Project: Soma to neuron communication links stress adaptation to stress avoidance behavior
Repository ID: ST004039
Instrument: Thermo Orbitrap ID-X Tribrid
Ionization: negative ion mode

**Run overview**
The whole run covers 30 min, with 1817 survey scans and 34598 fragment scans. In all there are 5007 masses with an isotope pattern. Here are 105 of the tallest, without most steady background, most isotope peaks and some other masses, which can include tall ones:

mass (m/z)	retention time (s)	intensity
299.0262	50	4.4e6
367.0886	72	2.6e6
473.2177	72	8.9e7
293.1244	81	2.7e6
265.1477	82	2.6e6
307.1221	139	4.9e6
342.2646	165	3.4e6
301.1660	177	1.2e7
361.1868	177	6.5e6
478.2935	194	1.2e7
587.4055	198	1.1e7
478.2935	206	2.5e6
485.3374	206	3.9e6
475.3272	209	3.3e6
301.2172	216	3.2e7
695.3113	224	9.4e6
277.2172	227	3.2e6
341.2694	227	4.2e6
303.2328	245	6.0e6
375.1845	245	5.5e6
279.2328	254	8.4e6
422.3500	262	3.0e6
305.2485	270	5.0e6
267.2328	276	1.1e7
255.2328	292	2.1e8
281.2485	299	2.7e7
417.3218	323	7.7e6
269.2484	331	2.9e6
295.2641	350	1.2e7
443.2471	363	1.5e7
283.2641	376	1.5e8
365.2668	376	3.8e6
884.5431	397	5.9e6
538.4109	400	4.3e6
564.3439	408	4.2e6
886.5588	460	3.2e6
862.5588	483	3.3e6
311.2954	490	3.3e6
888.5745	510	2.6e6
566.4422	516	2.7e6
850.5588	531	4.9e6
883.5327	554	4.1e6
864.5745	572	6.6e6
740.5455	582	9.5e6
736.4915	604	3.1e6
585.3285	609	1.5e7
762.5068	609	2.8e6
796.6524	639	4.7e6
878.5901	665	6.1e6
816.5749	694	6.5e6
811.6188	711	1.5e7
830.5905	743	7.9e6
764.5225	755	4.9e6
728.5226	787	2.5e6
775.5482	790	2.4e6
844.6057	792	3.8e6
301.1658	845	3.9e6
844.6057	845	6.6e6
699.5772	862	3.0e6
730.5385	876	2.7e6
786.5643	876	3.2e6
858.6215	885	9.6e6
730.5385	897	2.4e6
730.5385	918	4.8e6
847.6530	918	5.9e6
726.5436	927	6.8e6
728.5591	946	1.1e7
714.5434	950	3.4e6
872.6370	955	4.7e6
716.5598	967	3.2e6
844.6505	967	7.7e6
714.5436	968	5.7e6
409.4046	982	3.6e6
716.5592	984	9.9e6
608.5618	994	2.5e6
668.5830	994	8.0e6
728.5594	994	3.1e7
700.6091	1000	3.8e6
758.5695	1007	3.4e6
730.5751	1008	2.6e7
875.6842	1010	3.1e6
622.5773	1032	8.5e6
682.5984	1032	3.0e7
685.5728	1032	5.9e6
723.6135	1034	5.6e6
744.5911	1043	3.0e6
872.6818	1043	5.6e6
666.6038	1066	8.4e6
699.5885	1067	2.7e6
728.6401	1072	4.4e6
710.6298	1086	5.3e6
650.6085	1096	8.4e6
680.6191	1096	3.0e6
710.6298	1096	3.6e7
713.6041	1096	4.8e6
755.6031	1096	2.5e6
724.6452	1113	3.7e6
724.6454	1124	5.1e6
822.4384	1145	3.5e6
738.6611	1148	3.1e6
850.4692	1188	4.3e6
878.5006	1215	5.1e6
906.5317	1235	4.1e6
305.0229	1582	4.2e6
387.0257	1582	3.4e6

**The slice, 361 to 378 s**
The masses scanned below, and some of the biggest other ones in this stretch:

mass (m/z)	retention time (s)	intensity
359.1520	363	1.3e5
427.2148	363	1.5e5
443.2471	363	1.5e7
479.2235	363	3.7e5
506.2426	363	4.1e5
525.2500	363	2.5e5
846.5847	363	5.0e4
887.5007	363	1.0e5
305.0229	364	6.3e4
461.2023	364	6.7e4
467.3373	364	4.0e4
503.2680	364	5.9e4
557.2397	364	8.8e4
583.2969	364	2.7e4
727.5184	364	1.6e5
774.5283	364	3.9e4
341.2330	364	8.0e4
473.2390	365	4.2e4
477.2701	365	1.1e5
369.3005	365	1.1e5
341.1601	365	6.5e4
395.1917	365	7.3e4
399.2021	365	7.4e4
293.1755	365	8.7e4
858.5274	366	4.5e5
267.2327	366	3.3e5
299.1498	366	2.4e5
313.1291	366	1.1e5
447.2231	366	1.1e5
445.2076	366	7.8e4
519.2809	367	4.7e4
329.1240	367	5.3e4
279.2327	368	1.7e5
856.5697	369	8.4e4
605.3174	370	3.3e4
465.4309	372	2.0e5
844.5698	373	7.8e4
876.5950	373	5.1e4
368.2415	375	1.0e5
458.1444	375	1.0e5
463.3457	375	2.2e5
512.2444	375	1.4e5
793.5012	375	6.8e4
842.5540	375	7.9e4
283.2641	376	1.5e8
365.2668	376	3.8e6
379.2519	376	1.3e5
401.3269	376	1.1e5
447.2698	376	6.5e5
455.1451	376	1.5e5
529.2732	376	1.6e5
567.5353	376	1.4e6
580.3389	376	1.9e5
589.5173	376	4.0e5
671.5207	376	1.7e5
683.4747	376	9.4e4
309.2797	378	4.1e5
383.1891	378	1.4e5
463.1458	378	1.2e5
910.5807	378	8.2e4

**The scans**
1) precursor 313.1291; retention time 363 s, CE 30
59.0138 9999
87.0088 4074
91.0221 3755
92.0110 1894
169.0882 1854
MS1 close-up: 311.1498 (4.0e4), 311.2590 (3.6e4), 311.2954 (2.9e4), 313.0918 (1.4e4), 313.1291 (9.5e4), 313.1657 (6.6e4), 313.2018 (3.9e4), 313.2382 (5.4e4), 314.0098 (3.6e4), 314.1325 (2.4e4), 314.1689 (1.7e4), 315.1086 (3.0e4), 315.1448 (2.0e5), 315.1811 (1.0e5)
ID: Ion formula probably C15H21O7-. This scan alone may not settle the call. (p = 0.87) The spectrum may be mixed.

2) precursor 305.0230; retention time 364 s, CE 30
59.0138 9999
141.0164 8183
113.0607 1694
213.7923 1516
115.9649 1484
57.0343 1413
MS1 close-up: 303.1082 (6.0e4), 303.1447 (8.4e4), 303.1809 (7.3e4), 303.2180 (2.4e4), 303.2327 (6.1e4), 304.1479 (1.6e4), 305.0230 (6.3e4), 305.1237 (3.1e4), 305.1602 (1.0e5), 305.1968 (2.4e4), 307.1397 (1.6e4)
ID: Likely salt cluster ion: C8H12O8Na3-. (p = 0.97) The spectrum may be mixed.

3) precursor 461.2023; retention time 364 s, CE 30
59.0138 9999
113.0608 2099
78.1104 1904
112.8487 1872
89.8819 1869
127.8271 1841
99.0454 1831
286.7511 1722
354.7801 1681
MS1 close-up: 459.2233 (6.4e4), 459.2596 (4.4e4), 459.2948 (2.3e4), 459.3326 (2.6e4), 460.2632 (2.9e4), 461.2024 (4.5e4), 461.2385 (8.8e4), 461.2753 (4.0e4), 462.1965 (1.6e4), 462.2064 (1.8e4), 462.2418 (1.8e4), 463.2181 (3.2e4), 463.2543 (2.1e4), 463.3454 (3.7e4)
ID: Composition C21H33O11-; not identified further. This scan alone may not settle the call. (p = 0.97) The spectrum may be mixed.

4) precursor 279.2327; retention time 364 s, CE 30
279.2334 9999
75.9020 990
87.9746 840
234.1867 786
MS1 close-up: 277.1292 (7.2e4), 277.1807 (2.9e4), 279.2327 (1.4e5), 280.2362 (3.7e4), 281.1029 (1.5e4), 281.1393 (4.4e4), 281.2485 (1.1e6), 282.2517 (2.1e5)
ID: Ion formula probably C18H31O2-. Another ion of the same compound would help confirm this.

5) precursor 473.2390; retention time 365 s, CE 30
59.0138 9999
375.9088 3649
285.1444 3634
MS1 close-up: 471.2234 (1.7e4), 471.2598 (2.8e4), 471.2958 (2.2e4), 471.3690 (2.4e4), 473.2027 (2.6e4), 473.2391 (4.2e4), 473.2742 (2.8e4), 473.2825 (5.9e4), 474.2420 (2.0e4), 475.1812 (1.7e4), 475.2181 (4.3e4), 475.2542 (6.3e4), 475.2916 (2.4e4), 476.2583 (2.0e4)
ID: Ion formula probably C23H37O10-. This scan alone may not settle the call. (p = 0.71) The spectrum may be mixed.

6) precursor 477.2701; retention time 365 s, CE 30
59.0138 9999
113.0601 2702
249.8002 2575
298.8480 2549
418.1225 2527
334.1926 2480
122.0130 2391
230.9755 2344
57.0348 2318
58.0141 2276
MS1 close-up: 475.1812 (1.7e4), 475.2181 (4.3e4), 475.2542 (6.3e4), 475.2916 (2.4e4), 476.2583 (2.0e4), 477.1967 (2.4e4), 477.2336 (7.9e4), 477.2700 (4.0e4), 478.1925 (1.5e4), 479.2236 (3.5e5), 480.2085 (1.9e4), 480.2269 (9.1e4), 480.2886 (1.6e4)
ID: Ion formula probably C23H41O10-. Another ion of the same compound would help confirm this. Some main peaks are unassigned, so the spectrum may be mixed. The spectrum may be mixed.

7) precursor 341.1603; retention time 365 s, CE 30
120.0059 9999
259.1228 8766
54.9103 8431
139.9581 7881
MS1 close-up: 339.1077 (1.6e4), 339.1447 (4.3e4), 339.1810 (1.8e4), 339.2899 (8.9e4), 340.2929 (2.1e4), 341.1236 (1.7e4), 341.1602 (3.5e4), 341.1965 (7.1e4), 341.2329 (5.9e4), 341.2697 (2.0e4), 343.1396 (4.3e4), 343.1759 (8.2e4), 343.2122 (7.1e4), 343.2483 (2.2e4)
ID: Ion formula probably C17H25O7-. This scan alone may not settle the call. The spectrum may be mixed.

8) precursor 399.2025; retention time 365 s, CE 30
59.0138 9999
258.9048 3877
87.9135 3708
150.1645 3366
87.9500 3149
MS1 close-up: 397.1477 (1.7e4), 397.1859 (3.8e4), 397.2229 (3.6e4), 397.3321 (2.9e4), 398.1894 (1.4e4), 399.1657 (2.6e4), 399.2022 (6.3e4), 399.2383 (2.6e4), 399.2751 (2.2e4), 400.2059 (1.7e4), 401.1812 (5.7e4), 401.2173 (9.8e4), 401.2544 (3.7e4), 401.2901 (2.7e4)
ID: Composition C20H31O8-; not identified further. This scan alone may not settle the call. Some main peaks are unassigned, so the spectrum may be mixed. The spectrum may be mixed.

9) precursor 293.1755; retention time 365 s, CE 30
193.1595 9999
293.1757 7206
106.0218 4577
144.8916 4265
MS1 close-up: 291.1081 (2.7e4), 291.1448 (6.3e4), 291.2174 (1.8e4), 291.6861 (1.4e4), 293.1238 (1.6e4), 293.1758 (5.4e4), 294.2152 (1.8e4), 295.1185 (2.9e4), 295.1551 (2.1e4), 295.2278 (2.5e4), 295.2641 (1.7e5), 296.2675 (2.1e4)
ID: C17H25O4-; most likely C17H26O4 as [M-H]-. No structure assigned. (p = 0.72)

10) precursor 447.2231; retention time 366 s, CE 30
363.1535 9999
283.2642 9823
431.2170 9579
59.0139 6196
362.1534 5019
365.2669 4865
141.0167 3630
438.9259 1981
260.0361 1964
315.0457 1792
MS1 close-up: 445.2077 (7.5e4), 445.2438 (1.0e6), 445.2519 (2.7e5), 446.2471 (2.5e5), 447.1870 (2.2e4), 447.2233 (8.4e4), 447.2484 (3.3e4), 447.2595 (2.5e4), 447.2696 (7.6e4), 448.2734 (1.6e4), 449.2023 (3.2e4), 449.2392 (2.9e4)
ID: Ion formula probably C21H35O10-. This scan alone may not settle the call. Some main peaks are unassigned, so the spectrum may be mixed. The spectrum may be mixed.

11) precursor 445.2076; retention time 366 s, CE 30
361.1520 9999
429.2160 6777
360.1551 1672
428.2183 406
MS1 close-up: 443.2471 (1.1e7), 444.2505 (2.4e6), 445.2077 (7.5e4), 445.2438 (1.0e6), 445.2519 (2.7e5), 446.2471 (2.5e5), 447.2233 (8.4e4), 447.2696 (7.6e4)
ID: Ion formula probably C21H33O10-. This scan alone may not settle the call. The spectrum may be mixed.

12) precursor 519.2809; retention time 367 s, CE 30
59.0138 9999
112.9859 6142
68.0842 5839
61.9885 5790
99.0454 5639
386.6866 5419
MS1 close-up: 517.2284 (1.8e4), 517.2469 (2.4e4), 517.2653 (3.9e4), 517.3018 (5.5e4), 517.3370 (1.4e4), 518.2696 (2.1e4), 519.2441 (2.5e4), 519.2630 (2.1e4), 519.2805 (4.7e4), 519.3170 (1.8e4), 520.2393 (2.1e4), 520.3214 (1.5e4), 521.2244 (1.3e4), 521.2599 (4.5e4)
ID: Ion formula probably C25H43O11-. This scan alone may not settle the call. Some main peaks are unassigned, so the spectrum may be mixed. The spectrum may be mixed.

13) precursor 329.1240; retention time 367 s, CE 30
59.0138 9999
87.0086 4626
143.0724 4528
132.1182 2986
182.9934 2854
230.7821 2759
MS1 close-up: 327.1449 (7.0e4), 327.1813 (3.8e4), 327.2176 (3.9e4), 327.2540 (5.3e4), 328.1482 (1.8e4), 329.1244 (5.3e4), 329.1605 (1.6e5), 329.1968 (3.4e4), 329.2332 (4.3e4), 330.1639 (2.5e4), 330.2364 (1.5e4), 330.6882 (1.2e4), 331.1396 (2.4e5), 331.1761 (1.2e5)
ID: Ion formula probably C15H21O8-. This scan alone may not settle the call. (p = 0.83) The spectrum may be mixed.

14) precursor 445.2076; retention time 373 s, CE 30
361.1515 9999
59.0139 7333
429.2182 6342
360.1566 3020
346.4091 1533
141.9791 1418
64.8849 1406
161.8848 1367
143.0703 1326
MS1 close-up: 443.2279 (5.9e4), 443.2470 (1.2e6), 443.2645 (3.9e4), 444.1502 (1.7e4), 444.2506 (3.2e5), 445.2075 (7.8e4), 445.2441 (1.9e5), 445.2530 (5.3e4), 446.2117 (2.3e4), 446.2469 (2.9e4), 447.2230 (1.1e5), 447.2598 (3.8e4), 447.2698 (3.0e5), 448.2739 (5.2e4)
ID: Ion formula probably C21H33O10-. This scan alone may not settle the call. (p = 0.77) The spectrum may be mixed.

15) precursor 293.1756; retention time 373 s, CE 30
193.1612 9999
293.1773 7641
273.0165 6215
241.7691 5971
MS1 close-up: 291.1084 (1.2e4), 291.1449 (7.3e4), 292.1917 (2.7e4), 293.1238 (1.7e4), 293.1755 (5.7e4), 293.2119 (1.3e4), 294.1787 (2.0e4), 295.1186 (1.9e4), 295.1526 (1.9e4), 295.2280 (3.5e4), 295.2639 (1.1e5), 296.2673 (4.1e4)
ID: Ion formula probably C17H25O4-.

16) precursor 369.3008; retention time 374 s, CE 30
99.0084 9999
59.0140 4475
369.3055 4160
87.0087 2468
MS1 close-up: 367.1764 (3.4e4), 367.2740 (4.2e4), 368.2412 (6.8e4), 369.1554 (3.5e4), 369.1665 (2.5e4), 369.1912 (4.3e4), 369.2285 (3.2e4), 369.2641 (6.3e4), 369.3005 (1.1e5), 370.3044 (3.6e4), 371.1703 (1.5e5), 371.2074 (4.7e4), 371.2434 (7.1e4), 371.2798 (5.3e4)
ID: C22H41O4-; most likely C22H42O4 as [M-H]-. No structure assigned. (p = 0.78) The spectrum may be mixed.
Ranked candidates for C22H42O4 [M-H]-: 4-octadecoxy-4-oxobutanoic acid, CCCCCCCCCCCCCCCCCCOC(=O)CCC(=O)O, p=0.27; 4-(16-methylheptadecoxy)-4-oxobutanoic acid, CC(C)CCCCCCCCCCCCCCCOC(=O)CCC(=O)O, p=0.08; other, p=0.65

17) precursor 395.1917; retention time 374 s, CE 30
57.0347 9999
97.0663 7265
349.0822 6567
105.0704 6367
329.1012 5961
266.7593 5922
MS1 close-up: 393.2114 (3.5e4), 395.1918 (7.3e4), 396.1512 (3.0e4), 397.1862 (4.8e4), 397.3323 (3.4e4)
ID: Ion formula probably C17H31O10-. Another ion of the same compound would help confirm this. (p = 0.65)

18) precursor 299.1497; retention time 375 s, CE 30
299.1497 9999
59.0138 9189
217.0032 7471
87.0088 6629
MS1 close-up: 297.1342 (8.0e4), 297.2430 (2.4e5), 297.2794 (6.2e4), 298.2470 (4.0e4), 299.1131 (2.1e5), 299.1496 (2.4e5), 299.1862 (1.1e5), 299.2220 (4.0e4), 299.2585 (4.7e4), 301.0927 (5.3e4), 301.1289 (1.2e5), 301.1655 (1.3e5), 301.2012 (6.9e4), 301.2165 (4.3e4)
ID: Ion formula probably C15H23O6-. This scan alone may not settle the call. (p = 0.83) The spectrum may be mixed.

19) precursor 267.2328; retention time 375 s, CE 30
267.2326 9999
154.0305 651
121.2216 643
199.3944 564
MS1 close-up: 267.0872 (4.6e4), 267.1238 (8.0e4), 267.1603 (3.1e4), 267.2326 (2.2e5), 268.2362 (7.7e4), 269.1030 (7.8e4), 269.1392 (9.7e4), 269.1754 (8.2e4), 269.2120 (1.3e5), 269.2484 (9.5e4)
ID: Composition C17H31O2-; not identified further. This scan alone may not settle the call.

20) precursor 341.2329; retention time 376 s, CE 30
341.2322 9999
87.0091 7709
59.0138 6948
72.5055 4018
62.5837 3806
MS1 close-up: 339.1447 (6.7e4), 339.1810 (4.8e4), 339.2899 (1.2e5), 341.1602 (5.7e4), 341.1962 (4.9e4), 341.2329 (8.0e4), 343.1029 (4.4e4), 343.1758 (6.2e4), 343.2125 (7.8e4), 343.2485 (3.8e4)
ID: Composition C19H33O5-; not identified further. (p = 0.99) The spectrum may be mixed.

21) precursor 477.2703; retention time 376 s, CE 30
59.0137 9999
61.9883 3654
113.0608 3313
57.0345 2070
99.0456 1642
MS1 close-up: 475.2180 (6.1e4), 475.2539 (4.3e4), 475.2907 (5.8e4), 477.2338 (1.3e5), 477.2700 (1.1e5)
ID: Ion formula probably C23H41O10-. Another ion of the same compound would help confirm this. (p = 0.85) The spectrum may be mixed.

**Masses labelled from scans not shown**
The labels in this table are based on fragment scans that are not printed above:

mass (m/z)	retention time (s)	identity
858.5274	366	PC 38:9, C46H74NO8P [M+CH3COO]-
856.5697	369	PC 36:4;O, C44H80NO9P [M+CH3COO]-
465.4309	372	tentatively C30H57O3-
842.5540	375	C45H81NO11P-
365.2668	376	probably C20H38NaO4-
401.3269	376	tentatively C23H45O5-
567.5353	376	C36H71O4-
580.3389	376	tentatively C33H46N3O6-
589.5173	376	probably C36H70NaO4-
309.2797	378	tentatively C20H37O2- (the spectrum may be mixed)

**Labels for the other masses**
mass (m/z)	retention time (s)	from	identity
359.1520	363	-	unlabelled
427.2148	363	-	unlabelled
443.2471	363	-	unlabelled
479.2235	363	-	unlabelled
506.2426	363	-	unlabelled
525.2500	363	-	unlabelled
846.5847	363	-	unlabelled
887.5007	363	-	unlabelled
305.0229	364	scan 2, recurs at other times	probably a salt cluster ion (perhaps background, or a peak's tail)
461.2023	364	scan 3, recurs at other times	probably C21H33O11- (the spectrum may be mixed) (perhaps background, or a peak's tail)
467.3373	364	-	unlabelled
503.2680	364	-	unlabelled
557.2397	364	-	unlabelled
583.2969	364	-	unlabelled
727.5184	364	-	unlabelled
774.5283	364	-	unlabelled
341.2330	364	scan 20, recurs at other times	C19H33O5- (the spectrum may be mixed) (perhaps background, or a peak's tail)
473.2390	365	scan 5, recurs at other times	tentatively C23H37O10- (the spectrum may be mixed) (perhaps background, or a peak's tail)
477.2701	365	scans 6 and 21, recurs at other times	tentatively C23H41O10- (the spectrum may be mixed) (perhaps background, or a peak's tail)
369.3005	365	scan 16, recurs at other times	probably C22H42O4 [M-H]- (the spectrum may be mixed) (perhaps background, or a peak's tail)
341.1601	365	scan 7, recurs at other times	tentatively C17H25O7- (the spectrum may be mixed) (perhaps background, or a peak's tail)
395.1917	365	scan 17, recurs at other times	tentatively C17H31O10- (perhaps background, or a peak's tail)
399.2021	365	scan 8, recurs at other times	probably C20H31O8- (the spectrum may be mixed) (perhaps background, or a peak's tail)
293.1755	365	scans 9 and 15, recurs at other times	probably C17H26O4 [M-H]- (perhaps background, or a peak's tail)
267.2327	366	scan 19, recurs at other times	probably C17H31O2- (perhaps background, or a peak's tail)
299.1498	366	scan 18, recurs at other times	tentatively C15H23O6- (the spectrum may be mixed) (perhaps background, or a peak's tail)
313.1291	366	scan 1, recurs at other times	tentatively C15H21O7- (the spectrum may be mixed) (perhaps background, or a peak's tail)
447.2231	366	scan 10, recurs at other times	tentatively C21H35O10- (the spectrum may be mixed) (perhaps background, or a peak's tail)
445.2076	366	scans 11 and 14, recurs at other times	tentatively C21H33O10- (the spectrum may be mixed) (perhaps background, or a peak's tail)
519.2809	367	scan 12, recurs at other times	tentatively C25H43O11- (the spectrum may be mixed) (perhaps background, or a peak's tail)
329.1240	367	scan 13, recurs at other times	tentatively C15H21O8- (the spectrum may be mixed) (perhaps background, or a peak's tail)
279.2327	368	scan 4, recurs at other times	tentatively C18H31O2- (perhaps background, or a peak's tail)
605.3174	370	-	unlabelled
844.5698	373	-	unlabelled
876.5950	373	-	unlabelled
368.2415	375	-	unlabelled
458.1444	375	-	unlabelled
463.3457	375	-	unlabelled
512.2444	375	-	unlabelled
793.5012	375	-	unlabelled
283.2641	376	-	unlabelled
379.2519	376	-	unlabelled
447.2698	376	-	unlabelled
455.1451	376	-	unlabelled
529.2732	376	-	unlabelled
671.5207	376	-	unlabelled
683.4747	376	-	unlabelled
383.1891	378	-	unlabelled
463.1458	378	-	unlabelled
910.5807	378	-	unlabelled